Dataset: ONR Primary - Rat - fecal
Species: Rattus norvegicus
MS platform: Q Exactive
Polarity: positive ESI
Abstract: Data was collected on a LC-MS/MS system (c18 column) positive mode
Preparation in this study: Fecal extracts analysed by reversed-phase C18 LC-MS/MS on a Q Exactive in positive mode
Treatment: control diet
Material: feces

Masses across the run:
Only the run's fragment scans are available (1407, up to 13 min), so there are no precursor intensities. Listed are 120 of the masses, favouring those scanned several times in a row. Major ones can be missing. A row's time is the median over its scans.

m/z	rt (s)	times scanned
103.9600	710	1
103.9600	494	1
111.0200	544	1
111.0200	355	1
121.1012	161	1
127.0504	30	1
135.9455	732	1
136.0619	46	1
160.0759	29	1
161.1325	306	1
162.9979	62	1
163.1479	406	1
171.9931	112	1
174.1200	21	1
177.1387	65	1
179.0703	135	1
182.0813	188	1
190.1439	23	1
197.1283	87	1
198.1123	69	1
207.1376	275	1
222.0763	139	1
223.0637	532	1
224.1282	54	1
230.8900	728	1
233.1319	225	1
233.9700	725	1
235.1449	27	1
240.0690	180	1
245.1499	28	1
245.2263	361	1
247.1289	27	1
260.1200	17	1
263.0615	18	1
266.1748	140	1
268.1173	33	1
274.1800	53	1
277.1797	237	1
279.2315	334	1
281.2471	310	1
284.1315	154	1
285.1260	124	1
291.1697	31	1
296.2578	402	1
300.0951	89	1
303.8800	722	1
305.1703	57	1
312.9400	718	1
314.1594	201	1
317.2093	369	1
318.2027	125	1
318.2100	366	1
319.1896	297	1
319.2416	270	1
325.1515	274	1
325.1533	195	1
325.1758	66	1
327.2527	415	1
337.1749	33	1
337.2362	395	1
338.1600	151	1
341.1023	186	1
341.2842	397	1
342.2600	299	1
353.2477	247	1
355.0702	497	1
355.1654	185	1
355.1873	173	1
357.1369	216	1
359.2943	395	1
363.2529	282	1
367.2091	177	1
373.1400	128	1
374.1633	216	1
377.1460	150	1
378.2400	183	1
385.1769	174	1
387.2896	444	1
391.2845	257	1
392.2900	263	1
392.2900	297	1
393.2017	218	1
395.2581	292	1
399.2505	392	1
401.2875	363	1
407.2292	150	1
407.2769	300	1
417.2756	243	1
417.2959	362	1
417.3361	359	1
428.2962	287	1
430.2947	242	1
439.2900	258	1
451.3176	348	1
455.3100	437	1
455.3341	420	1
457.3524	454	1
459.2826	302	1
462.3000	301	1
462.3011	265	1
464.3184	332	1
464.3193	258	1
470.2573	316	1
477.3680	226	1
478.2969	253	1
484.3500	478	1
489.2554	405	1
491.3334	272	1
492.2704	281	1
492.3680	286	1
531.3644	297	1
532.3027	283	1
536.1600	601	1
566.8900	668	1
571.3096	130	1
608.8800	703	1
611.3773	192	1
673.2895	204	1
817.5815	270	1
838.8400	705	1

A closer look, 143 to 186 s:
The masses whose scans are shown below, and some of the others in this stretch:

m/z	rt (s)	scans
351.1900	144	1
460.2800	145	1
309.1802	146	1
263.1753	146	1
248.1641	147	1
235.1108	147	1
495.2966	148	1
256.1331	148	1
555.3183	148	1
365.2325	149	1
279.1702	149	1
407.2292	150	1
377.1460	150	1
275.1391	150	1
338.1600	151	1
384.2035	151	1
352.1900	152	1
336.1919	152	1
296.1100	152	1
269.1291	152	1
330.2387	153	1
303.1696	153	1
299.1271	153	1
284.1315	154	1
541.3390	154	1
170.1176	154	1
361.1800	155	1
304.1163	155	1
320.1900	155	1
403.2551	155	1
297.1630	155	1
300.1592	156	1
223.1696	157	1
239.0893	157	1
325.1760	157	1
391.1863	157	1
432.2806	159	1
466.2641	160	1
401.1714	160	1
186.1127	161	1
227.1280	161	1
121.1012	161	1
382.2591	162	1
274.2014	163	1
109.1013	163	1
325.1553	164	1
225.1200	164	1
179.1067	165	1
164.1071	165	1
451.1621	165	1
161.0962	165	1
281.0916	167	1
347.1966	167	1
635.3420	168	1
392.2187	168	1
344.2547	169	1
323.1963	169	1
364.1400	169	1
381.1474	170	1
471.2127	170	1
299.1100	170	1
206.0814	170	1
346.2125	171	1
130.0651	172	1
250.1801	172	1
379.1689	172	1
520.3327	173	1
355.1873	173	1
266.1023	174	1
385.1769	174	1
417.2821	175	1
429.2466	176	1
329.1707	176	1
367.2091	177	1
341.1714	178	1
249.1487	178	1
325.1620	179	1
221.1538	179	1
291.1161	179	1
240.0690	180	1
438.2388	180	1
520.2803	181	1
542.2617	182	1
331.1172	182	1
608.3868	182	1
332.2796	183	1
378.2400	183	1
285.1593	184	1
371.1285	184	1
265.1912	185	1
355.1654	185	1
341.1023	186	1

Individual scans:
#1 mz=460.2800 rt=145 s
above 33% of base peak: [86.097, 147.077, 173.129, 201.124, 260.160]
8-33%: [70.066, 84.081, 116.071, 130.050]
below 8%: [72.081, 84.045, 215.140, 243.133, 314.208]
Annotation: Likely formula C20H37N5O7 ([M+H]+, ion C20H38N5O7+). (p = 0.98).
Annotated peaks: m/z 314.208 C15H28N3O4+; m/z 260.160 C11H22N3O4+; m/z 215.140 C10H19N2O3+; m/z 201.124 C9H17N2O3+; m/z 173.129 C8H17N2O2+; m/z 147.077 C5H11N2O3+; m/z 130.050 C5H8NO3+; m/z 116.071 C5H10NO2+; m/z 86.097 C5H12N+; m/z 84.081 C5H10N+; m/z 84.045 C4H6NO+; m/z 72.081 C4H10N+; m/z 70.066 C4H8N+

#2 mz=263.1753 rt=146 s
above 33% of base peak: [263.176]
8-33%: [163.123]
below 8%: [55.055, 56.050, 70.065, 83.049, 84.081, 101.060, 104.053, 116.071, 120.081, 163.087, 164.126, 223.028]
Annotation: Composition C15H23N2O2+; not identified further. (p = 0.96).
Chance of each structure: CN1CCCC1c1ccc[n+](CCCCC(=O)O)c1 as [M]+ (in silico) 10%; 5-hydroxy-1-(4-phenylpiperazin-1-yl)pentan-1-one, O=C(CCCCO)N1CCN(c2ccccc2)CC1 as [M+H]+ 5%; O=C(CCCCO)N1CCCCC1c1cccnc1 as [M+H]+ (in silico) 3%; other 82%
Annotated peaks: m/z 263.176 C15H23N2O2+ (precursor); m/z 163.123 C10H15N2+; m/z 163.087 C9H11N2O+; m/z 120.081 C8H10N+; m/z 116.071 C5H10NO2+; m/z 101.060 C5H9O2+; m/z 83.049 C5H7O+; m/z 70.065 C4H8N+; m/z 55.055 C4H7+

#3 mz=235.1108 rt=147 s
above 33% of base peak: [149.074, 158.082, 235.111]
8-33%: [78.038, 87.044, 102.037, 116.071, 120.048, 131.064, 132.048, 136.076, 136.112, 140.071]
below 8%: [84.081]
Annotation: Likely formula C9H18N2O3S ([M+H]+, ion C9H19N2O3S+). (p = 0.91).
Chance of each structure for C9H18N2O3S [M+H]+: CC(O)CC(=O)NCCC(=O)NCCS (in silico) 13%; other 87%
Annotated peaks: m/z 235.111 C9H19N2O3S+ (precursor); m/z 158.082 C7H12NO3+ (C2H7NS lost); m/z 149.074 C5H13N2OS+ (C4H6O2 lost); m/z 140.071 C7H10NO2+; m/z 136.112 C9H14N+; m/z 136.076 C8H10NO+; m/z 132.048 C5H10NOS+; m/z 131.064 C5H11N2S+; m/z 120.048 C4H10NOS+; m/z 116.071 C5H10NO2+; m/z 102.037 C4H8NS+; m/z 87.044 C4H7O2+; m/z 84.081 C5H10N+; m/z 78.038 C2H8NS+

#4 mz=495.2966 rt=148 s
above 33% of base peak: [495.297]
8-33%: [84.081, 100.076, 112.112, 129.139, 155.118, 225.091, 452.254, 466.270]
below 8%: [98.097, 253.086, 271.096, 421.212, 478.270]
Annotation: Likely formula C28H38N4O4 ([M+H]+, ion C28H39N4O4+). (p = 0.98). Likely class: Macrolactams.
Chance of each structure for C28H38N4O4 [M+H]+: O=C1CC2NCCCNCCCCN(CCCN1)C(=O)CCc1ccc(O)c(c1)Oc1ccc2cc1 (in silico) 18%; other 82%
Annotated peaks: m/z 495.297 C28H39N4O4+ (precursor); m/z 478.270 C28H36N3O4+ (NH3 lost); m/z 466.270 C27H36N3O4+ (CH3N lost); m/z 452.254 C26H34N3O4+ (C2H5N lost); m/z 421.212 C25H29N2O4+ (C3H10N2 lost); m/z 271.096 C16H15O4+; m/z 253.086 C16H13O3+; m/z 225.091 C15H13O2+; m/z 155.118 C8H15N2O+; m/z 129.139 C7H17N2+; m/z 112.112 C7H14N+; m/z 100.076 C5H10NO+; m/z 98.097 C6H12N+; m/z 84.081 C5H10N+

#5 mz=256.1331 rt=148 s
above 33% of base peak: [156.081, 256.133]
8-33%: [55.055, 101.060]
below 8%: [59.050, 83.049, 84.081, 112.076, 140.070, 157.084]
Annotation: Likely formula C16H18NO2 ([M]+, ion C16H18NO2+). (p = 0.95). Likely class: Pyridines and derivatives.
Chance of each structure for C16H18NO2 [M]+: O=C(O)CCCC[n+]1ccc(-c2ccccc2)cc1 (in silico) 18%; O=C(O)CCCC[n+]1cccc(-c2ccccc2)c1 (in silico) 3%; other 79%
Annotated peaks: m/z 256.133 C16H18NO2+ (precursor); m/z 156.081 C11H10N+; m/z 101.060 C5H9O2+; m/z 83.049 C5H7O+; m/z 55.055 C4H7+

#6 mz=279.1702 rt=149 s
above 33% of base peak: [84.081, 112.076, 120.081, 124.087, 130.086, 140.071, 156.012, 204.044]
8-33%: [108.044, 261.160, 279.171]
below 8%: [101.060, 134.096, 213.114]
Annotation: Composition C15H23N2O3+; not identified further. (p = 0.99).
Annotated peaks: m/z 279.171 C15H23N2O3+ (precursor); m/z 261.160 C15H21N2O2+ (H2O lost); m/z 140.071 C7H10NO2+; m/z 134.096 C9H12N+; m/z 130.086 C6H12NO2+; m/z 120.081 C8H10N+; m/z 112.076 C6H10NO+; m/z 108.044 C6H6NO+; m/z 101.060 C5H9O2+; m/z 84.081 C5H10N+

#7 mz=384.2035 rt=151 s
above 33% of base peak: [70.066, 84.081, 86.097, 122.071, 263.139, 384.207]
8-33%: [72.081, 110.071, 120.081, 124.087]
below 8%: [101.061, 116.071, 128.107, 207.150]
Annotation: Low-mass fragments fit 120.081 C8H10N+, 116.071 C5H10NO2+, 101.061 C5H9O2+, 86.097 C5H12N+, 84.081 C5H10N+, 72.081 C4H10N+, 70.066 C4H8N+. Often a marker: 86.097 (leucine or isoleucine immonium), 84.081 (lysine or pipecolate immonium), 70.066 (proline immonium); isomers are possible. No confident formula. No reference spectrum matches.

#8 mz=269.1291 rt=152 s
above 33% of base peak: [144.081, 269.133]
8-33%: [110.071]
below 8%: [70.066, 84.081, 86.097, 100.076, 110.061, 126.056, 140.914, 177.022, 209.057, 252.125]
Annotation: Best ion formula, uncertain: C16H17N2O2+. (p = 0.65). Likely class: Indoles and derivatives.
Chance of each structure for C16H16N2O2 [M+H]+: 4-hydroxy-1-[2-(1H-indol-3-yl)ethyl]-6-methylpyridin-2-one, Cc1cc(O)cc(=O)n1CCc1c[nH]c2ccccc12 17%; 3-hydroxy-1-[2-(1H-indol-3-yl)ethyl]-2-methylpyridin-4-one, Cc1c(O)c(=O)ccn1CCc1c[nH]c2ccccc12 3%; other 80%
Annotated peaks: m/z 144.081 C10H10N+; m/z 100.076 C5H10NO+; m/z 84.081 C5H10N+

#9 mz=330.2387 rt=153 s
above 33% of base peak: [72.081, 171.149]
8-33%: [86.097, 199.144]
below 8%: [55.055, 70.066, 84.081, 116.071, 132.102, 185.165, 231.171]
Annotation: Likely formula C16H31N3O4 ([M+H]+, ion C16H32N3O4+). (p = 0.99).
Chance of each structure for C16H31N3O4 [M+H]+: Val-Val-Leu, CC(C)CC(NC(=O)C(NC(=O)C(N)C(C)C)C(C)C)C(=O)O 29%; Val-Val-Ile, CCC(C)C(NC(=O)C(NC(=O)C(N)C(C)C)C(C)C)C(=O)O 18%; other 53%
Annotated peaks: m/z 231.171 C11H23N2O3+ (C5H9NO lost); m/z 199.144 C10H19N2O2+; m/z 185.165 C10H21N2O+; m/z 171.149 C9H19N2O+; m/z 86.097 C5H12N+; m/z 84.081 C5H10N+; m/z 72.081 C4H10N+; m/z 70.066 C4H8N+; m/z 55.055 C4H7+

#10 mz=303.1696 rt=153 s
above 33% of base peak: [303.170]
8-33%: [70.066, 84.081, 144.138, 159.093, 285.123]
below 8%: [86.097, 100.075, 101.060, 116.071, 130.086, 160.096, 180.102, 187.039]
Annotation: Best ion formula, uncertain: C17H23N2O3+. This scan alone may not settle the call. (p = 0.69).
Annotated peaks: m/z 303.170 C17H23N2O3+ (precursor); m/z 187.039 C11H7O3+; m/z 180.102 C10H14NO2+; m/z 159.093 C10H11N2+; m/z 144.138 C8H18NO+; m/z 130.086 C6H12NO2+; m/z 116.071 C5H10NO2+; m/z 101.060 C5H9O2+; m/z 100.075 C5H10NO+; m/z 86.097 C5H12N+; m/z 84.081 C5H10N+; m/z 70.066 C4H8N+

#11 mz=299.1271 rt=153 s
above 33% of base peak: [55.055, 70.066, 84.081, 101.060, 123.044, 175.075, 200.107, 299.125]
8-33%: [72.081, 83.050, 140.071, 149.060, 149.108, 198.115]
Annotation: Low-mass fragments fit 140.071 C7H10NO2+, 101.060 C5H9O2+, 84.081 C5H10N+, 83.050 C5H7O+, 72.081 C4H10N+, 70.066 C4H8N+, 55.055 C4H7+. Often a marker: 84.081 (lysine or pipecolate immonium), 70.066 (proline immonium); isomers are possible. No confident formula. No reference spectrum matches.

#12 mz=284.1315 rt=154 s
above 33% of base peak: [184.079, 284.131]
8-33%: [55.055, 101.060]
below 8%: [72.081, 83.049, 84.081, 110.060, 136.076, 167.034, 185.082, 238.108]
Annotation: Formula candidates: C14H22NO3S+, score 0.63. If right, neutral C14H21NO3S, [M+H]+. Assuming C14H22NO3S+: fragment formulas: 184.079 C9H14NOS+, 136.076 C8H10NO+, 110.060 C6H8NO+, 101.060 C5H9O2+, 83.049 C5H7O+, 72.081 C4H10N+, 55.055 C4H7+. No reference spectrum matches.

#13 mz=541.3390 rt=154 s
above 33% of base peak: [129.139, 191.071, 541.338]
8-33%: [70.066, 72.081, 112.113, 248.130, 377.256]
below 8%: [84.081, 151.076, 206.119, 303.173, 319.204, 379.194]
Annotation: Likely formula C30H44N4O5 ([M+H]+, ion C30H45N4O5+). (p = 0.87).
Annotated peaks: m/z 541.338 C30H45N4O5+ (precursor); m/z 377.256 C20H33N4O3+; m/z 319.204 C18H27N2O3+; m/z 248.130 C14H18NO3+; m/z 206.119 C12H16NO2+; m/z 191.071 C11H11O3+; m/z 151.076 C9H11O2+; m/z 129.139 C7H17N2+; m/z 112.113 C7H14N+; m/z 84.081 C5H10N+; m/z 72.081 C4H10N+; m/z 70.066 C4H8N+

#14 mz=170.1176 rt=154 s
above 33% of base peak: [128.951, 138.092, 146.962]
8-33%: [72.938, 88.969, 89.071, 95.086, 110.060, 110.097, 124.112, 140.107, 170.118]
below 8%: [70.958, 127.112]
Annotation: Likely formula C9H15NO2 ([M+H]+, ion C9H16NO2+).

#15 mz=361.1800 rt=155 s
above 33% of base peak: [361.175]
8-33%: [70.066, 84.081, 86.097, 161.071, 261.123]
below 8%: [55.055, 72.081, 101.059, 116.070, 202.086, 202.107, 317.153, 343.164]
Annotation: Low-mass fragments fit 116.070 C5H10NO2+, 86.097 C5H12N+, 84.081 C5H10N+, 72.081 C4H10N+, 70.066 C4H8N+, 55.055 C4H7+. Often a marker: 86.097 (leucine or isoleucine immonium), 84.081 (lysine or pipecolate immonium), 70.066 (proline immonium); isomers are possible. Formula candidates: C16H29N2O5S+, score 0.22. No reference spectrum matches.

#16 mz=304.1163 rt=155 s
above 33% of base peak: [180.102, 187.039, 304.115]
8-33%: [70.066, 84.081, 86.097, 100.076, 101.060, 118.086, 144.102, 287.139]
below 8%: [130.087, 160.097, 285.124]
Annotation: Low-mass fragments fit 130.087 C6H12NO2+, 118.086 C5H12NO2+, 86.097 C5H12N+, 84.081 C5H10N+, 70.066 C4H8N+. Often a marker: 86.097 (leucine or isoleucine immonium), 84.081 (lysine or pipecolate immonium), 70.066 (proline immonium); isomers are possible. Formula candidates: C16H18NO5+, score 0.37. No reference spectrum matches.

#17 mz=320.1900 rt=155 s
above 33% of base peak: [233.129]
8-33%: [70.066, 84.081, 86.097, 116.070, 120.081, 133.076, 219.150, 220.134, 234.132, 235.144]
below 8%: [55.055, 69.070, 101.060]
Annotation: Low-mass fragments fit 133.076 C8H9N2+, 120.081 C8H10N+, 116.070 C5H10NO2+, 86.097 C5H12N+, 84.081 C5H10N+, 70.066 C4H8N+, 69.070 C5H9+, 55.055 C4H7+. Often a marker: 84.081 (lysine or pipecolate immonium), 70.066 (proline immonium); isomers are possible. No confident formula. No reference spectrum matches.

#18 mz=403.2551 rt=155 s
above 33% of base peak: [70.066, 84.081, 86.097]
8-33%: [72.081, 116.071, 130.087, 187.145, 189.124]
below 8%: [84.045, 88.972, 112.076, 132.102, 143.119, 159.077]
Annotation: Likely formula C18H34N4O6 ([M+H]+, ion C18H35N4O6+). (p = 0.76).
Annotated peaks: m/z 189.124 C8H17N2O3+; m/z 187.145 C9H19N2O2+; m/z 159.077 C6H11N2O3+; m/z 132.102 C6H14NO2+; m/z 130.087 C6H12NO2+; m/z 116.071 C5H10NO2+; m/z 112.076 C6H10NO+; m/z 86.097 C5H12N+; m/z 84.081 C5H10N+; m/z 84.045 C4H6NO+; m/z 72.081 C4H10N+; m/z 70.066 C4H8N+

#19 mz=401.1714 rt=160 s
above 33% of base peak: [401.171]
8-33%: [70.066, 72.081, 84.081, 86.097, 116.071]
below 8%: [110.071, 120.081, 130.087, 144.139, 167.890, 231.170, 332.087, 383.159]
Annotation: Formula candidates: C21H25N2O6+, score 0.62. If right, neutral C21H24N2O6, [M+H]+. Assuming C21H25N2O6+: assigned product ions: 383.159 C21H23N2O5+, 144.139 C8H18NO+, 130.087 C6H12NO2+, 120.081 C8H10N+, 116.071 C5H10NO2+, 86.097 C5H12N+, 84.081 C5H10N+, 72.081 C4H10N+, 70.066 C4H8N+. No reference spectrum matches.

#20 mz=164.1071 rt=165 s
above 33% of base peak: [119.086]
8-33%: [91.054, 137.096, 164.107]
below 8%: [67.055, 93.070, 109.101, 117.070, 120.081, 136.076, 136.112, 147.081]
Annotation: Composition C10H14NO+; not identified further. (p = 0.95).
Annotated peaks: m/z 164.107 C10H14NO+ (precursor); m/z 147.081 C10H11O+ (NH3 lost); m/z 137.096 C9H13O+ (HCN lost); m/z 136.076 C8H10NO+ (C2H4 lost); m/z 120.081 C8H10N+ (C2H4O lost); m/z 119.086 C9H11+ (CH3NO lost); m/z 91.054 C7H7+ (C3H7NO lost)

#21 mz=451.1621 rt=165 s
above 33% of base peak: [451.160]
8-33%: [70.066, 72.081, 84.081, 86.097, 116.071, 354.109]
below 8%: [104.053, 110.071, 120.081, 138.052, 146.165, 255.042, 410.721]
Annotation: Low-mass fragments fit 146.165 C7H20N3+, 120.081 C8H10N+, 116.071 C5H10NO2+, 86.097 C5H12N+, 84.081 C5H10N+, 72.081 C4H10N+, 70.066 C4H8N+. Often a marker: 120.081 (phenylalanine immonium), 84.081 (lysine or pipecolate immonium), 70.066 (proline immonium); isomers are possible. Formula candidates: C23H23N4O6+, score 0.21. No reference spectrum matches.

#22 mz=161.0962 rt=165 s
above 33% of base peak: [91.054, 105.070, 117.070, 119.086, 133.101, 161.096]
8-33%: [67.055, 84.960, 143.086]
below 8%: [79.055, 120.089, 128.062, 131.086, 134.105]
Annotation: Composition C11H13O+; not identified further. (p = 1.00).
Annotated peaks: m/z 161.096 C11H13O+ (precursor); m/z 143.086 C11H11+ (H2O lost); m/z 133.101 C10H13+ (CO lost); m/z 131.086 C10H11+ (CH2O lost); m/z 119.086 C9H11+ (C2H2O lost); m/z 117.070 C9H9+ (C2H4O lost); m/z 105.070 C8H9+ (C3H4O lost); m/z 91.054 C7H7+ (C4H6O lost); m/z 79.055 C6H7+ (C5H6O lost); m/z 67.055 C5H7+ (C6H6O lost)

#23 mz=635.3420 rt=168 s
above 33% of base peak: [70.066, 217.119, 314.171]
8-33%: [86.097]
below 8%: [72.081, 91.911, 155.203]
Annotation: Best ion formula, uncertain: C30H47N6O9+. (p = 0.89).
Annotated peaks: m/z 314.171 C14H24N3O5+; m/z 86.097 C5H12N+; m/z 72.081 C4H10N+; m/z 70.066 C4H8N+

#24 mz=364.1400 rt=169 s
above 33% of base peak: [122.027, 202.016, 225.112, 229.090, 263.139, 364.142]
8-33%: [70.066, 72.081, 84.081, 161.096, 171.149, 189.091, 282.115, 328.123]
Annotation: Reads as calcium adduct ion (CaC17H26NO5+). (p = 0.50)

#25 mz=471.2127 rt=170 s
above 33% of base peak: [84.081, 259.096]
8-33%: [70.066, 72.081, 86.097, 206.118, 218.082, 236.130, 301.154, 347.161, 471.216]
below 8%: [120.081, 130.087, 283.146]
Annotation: Low-mass fragments fit 86.097 C5H12N+, 84.081 C5H10N+, 72.081 C4H10N+, 70.066 C4H8N+. Often a marker: 86.097 (leucine or isoleucine immonium), 84.081 (lysine or pipecolate immonium), 70.066 (proline immonium); isomers are possible. Formula candidates: C25H31N2O7+, score 0.21. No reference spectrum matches.

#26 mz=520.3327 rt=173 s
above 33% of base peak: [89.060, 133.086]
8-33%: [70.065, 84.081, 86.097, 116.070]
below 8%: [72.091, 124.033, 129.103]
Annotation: Composition C22H50NO12+; not identified further. (p = 0.98). Likely class: Organooxygen compounds.
Annotated peaks: m/z 133.086 C6H13O3+; m/z 89.060 C4H9O2+

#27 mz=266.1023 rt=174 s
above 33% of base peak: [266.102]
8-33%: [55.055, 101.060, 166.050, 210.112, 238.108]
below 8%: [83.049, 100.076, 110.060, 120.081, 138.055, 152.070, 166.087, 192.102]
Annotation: Composition C13H16NO5+; not identified further. (p = 0.92).
Annotated peaks: m/z 266.102 C13H16NO5+ (precursor); m/z 238.108 C12H16NO4+ (CO lost); m/z 210.112 C11H16NO3+ (C2O2 lost); m/z 192.102 C11H14NO2+ (C2H2O3 lost); m/z 166.087 C9H12NO2+; m/z 166.050 C8H8NO3+; m/z 152.070 C8H10NO2+; m/z 138.055 C7H8NO2+; m/z 120.081 C8H10N+; m/z 110.060 C6H8NO+; m/z 101.060 C5H9O2+; m/z 100.076 C5H10NO+; m/z 83.049 C5H7O+; m/z 55.055 C4H7+

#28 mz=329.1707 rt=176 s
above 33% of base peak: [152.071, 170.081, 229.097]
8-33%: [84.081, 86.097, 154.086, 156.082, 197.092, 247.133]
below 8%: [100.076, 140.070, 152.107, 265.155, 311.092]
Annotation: Likely formula C15H24N2O6 ([M+H]+, ion C15H25N2O6+). (p = 0.85). Likely class: Carboxylic acids and derivatives.
Annotated peaks: m/z 265.155 C14H21N2O3+ (CH2O2 + H2O lost); m/z 229.097 C13H13N2O2+; m/z 197.092 C9H13N2O3+; m/z 170.081 C8H12NO3+; m/z 156.082 C11H10N+; m/z 154.086 C8H12NO2+; m/z 152.107 C9H14NO+; m/z 152.071 C8H10NO2+; m/z 140.070 C7H10NO2+; m/z 100.076 C5H10NO+; m/z 86.097 C5H12N+; m/z 84.081 C5H10N+

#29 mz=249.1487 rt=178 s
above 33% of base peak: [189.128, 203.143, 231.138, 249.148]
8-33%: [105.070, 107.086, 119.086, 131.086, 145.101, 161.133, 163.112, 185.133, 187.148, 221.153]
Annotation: Composition C15H21O3+; not identified further. (p = 1.00). Likely class: Prenol lipids.
Annotated peaks: m/z 249.148 C15H21O3+ (precursor); m/z 231.138 C15H19O2+ (H2O lost); m/z 221.153 C14H21O2+ (CO lost); m/z 203.143 C14H19O+ (CH2O2 lost); m/z 189.128 C13H17O+ (C2H4O2 lost); m/z 187.148 C14H19+ (CH2O3 lost); m/z 185.133 C14H17+ (CH2O2 + H2O lost); m/z 163.112 C11H15O+ (C4H6O2 lost); m/z 161.133 C12H17+ (C3H4O3 lost); m/z 145.101 C11H13+; m/z 131.086 C10H11+; m/z 119.086 C9H11+; m/z 107.086 C8H11+; m/z 105.070 C8H9+

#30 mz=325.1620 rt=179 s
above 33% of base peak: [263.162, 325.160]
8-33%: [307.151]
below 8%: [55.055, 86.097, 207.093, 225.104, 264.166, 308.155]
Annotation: Likely formula C15H26O6 ([M+Na]+, ion C15H26NaO6+). (p = 0.97).
Annotated peaks: m/z 325.160 C15H26NaO6+ (precursor); m/z 307.151 C15H24NaO5+ (H2O lost); m/z 263.162 C14H24NaO3+ (CH2O3 lost)

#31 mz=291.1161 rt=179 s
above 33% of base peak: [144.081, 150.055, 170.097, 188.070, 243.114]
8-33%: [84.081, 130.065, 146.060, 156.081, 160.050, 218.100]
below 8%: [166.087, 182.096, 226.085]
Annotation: Likely formula C15H18N2O2S ([M+H]+, ion C15H19N2O2S+). (p = 0.91).
Chance of each structure for C15H18N2O2S [M+H]+: CSCCC1NC(C(=O)O)Cc2c1[nH]c1ccccc21 (in silico) 19%; other 81%
Annotated peaks: m/z 243.114 C14H15N2O2+ (CH4S lost); m/z 218.100 C13H16NS+ (C2H3NO2 lost); m/z 188.070 C11H10NO2+; m/z 182.096 C13H12N+; m/z 170.097 C12H12N+; m/z 166.087 C9H12NO2+; m/z 156.081 C11H10N+; m/z 150.055 C8H8NO2+; m/z 146.060 C9H8NO+; m/z 144.081 C10H10N+; m/z 130.065 C9H8N+; m/z 84.081 C5H10N+

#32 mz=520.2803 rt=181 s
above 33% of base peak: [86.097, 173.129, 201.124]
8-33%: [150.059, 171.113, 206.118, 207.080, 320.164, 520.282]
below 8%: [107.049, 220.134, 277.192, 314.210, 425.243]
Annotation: Likely formula C22H41N5O7S ([M+H]+, ion C22H42N5O7S+). (p = 0.97). Likely class: Polypeptides.
Annotated peaks: m/z 520.282 C22H42N5O7S+ (precursor); m/z 425.243 C17H37N4O6S+ (C5H5NO lost); m/z 320.164 C13H26N3O4S+; m/z 277.192 C16H25N2O2+; m/z 220.134 C13H18NO2+; m/z 206.118 C12H16NO2+; m/z 201.124 C9H17N2O3+; m/z 173.129 C8H17N2O2+; m/z 171.113 C8H15N2O2+; m/z 150.059 C5H12NO2S+; m/z 107.049 C7H7O+; m/z 86.097 C5H12N+

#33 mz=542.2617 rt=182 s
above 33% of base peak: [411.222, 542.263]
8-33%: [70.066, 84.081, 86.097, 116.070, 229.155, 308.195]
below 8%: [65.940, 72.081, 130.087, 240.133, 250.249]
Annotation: Appears at about the same time as scan 32, and the two masses fit one molecule, C22H41N5O7S, as [M+H]+ there and [M+Na]+ here. The ion is then C22H41N5NaO7S+.
Annotated peaks: m/z 542.263 C22H41N5NaO7S+ (precursor); m/z 250.249 C15H33NNa+; m/z 229.155 C11H21N2O3+; m/z 130.087 C6H12NO2+; m/z 116.070 C5H10NO2+; m/z 86.097 C5H12N+; m/z 84.081 C5H10N+; m/z 72.081 C4H10N+; m/z 70.066 C4H8N+

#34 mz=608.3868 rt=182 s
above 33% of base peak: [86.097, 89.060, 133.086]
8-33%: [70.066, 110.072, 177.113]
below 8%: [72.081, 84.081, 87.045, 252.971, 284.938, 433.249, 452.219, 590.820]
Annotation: Composition C26H58NO14+; not identified further. (p = 1.00). Likely class: Organooxygen compounds.
Annotated peaks: m/z 177.113 C8H17O4+; m/z 133.086 C6H13O3+; m/z 89.060 C4H9O2+; m/z 87.045 C4H7O2+

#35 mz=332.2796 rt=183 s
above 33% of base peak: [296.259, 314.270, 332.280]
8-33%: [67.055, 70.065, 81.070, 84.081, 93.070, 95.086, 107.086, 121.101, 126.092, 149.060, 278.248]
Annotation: Best ion formula, uncertain: C18H38NO4+. (p = 0.88).
Annotated peaks: m/z 332.280 C18H38NO4+ (precursor); m/z 314.270 C18H36NO3+ (H2O lost); m/z 296.259 C18H34NO2+ (2 H2O lost); m/z 278.248 C18H32NO+ (3 H2O lost); m/z 126.092 C7H12NO+; m/z 121.101 C9H13+; m/z 107.086 C8H11+; m/z 95.086 C7H11+; m/z 93.070 C7H9+; m/z 84.081 C5H10N+; m/z 81.070 C6H9+; m/z 70.065 C4H8N+; m/z 67.055 C5H7+

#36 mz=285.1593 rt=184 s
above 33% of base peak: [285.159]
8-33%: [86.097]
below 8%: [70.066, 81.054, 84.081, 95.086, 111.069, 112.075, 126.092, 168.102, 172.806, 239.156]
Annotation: Likely formula C17H20N2O2 ([M+H]+, ion C17H21N2O2+). (p = 0.79).
Annotated peaks: m/z 285.159 C17H21N2O2+ (precursor); m/z 239.156 C16H19N2+ (CH2O2 lost); m/z 168.102 C9H14NO2+; m/z 126.092 C7H12NO+; m/z 112.075 C6H10NO+; m/z 95.086 C7H11+; m/z 86.097 C5H12N+; m/z 84.081 C5H10N+; m/z 70.066 C4H8N+

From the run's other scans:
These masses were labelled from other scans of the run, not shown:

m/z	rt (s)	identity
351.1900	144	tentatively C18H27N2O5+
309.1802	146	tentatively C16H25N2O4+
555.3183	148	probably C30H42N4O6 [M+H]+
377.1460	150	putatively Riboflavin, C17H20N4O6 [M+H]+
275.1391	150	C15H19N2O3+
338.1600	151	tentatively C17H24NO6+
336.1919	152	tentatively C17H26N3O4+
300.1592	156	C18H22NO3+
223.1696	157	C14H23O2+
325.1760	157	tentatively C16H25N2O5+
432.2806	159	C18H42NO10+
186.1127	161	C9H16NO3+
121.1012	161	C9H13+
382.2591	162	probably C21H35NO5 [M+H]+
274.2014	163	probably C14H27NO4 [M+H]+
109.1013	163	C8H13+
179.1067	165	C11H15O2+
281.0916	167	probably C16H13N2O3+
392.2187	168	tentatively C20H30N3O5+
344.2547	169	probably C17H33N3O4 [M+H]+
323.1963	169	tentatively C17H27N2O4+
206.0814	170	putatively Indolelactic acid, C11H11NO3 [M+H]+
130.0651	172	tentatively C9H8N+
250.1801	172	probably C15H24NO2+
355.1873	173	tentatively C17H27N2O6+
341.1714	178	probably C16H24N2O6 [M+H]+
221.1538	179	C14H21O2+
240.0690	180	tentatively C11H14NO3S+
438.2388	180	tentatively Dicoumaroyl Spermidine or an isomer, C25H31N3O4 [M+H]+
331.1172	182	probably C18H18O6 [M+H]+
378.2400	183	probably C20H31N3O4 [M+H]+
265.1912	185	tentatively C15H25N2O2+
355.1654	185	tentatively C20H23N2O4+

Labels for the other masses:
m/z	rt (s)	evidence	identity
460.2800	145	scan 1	probably C20H37N5O7 [M+H]+
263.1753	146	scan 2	C15H23N2O2+
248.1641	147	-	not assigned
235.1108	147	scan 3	probably C9H18N2O3S [M+H]+
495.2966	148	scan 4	probably C28H38N4O4 [M+H]+
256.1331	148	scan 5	probably C16H18NO2 [M]+
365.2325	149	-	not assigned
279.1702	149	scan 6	C15H23N2O3+
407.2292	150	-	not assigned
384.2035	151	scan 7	not assigned
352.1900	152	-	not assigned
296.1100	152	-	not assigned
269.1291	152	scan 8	tentatively C16H17N2O2+
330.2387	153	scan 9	probably C16H31N3O4 [M+H]+
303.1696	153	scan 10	tentatively C17H23N2O3+
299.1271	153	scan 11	not assigned
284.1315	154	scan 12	not assigned
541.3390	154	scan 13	probably C30H44N4O5 [M+H]+
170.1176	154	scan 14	probably C9H15NO2 [M+H]+
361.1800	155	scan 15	not assigned
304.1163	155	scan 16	not assigned
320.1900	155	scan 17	not assigned
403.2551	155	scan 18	probably C18H34N4O6 [M+H]+
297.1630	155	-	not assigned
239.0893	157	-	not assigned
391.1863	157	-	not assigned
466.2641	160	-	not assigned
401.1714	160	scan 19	not assigned
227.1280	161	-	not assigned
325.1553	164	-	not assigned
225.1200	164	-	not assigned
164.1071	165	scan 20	C10H14NO+
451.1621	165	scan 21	not assigned
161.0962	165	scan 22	C11H13O+
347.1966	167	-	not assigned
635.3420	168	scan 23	tentatively C30H47N6O9+
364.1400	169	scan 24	probably a calcium adduct ion
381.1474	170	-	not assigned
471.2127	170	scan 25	not assigned
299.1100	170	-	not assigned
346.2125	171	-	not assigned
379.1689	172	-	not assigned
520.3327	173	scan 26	C22H50NO12+
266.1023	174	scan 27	C13H16NO5+
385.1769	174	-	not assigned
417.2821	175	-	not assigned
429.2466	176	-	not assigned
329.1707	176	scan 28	probably C15H24N2O6 [M+H]+
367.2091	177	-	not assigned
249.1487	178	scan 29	C15H21O3+
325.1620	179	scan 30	probably C15H26O6 [M+Na]+
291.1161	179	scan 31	probably C15H18N2O2S [M+H]+
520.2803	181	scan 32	probably C22H41N5O7S [M+H]+
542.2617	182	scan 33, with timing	probably [M+Na]+ of the molecule that gives 520.2803 (C22H41N5O7S)
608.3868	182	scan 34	C26H58NO14+
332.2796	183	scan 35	tentatively C18H38NO4+
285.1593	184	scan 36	probably C17H20N2O2 [M+H]+
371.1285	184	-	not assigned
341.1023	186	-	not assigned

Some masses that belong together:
- At 181 s, 2 masses probably come from one molecule, C22H41N5O7S: 520.2803 [M+H]+ and 542.2617 [M+Na]+.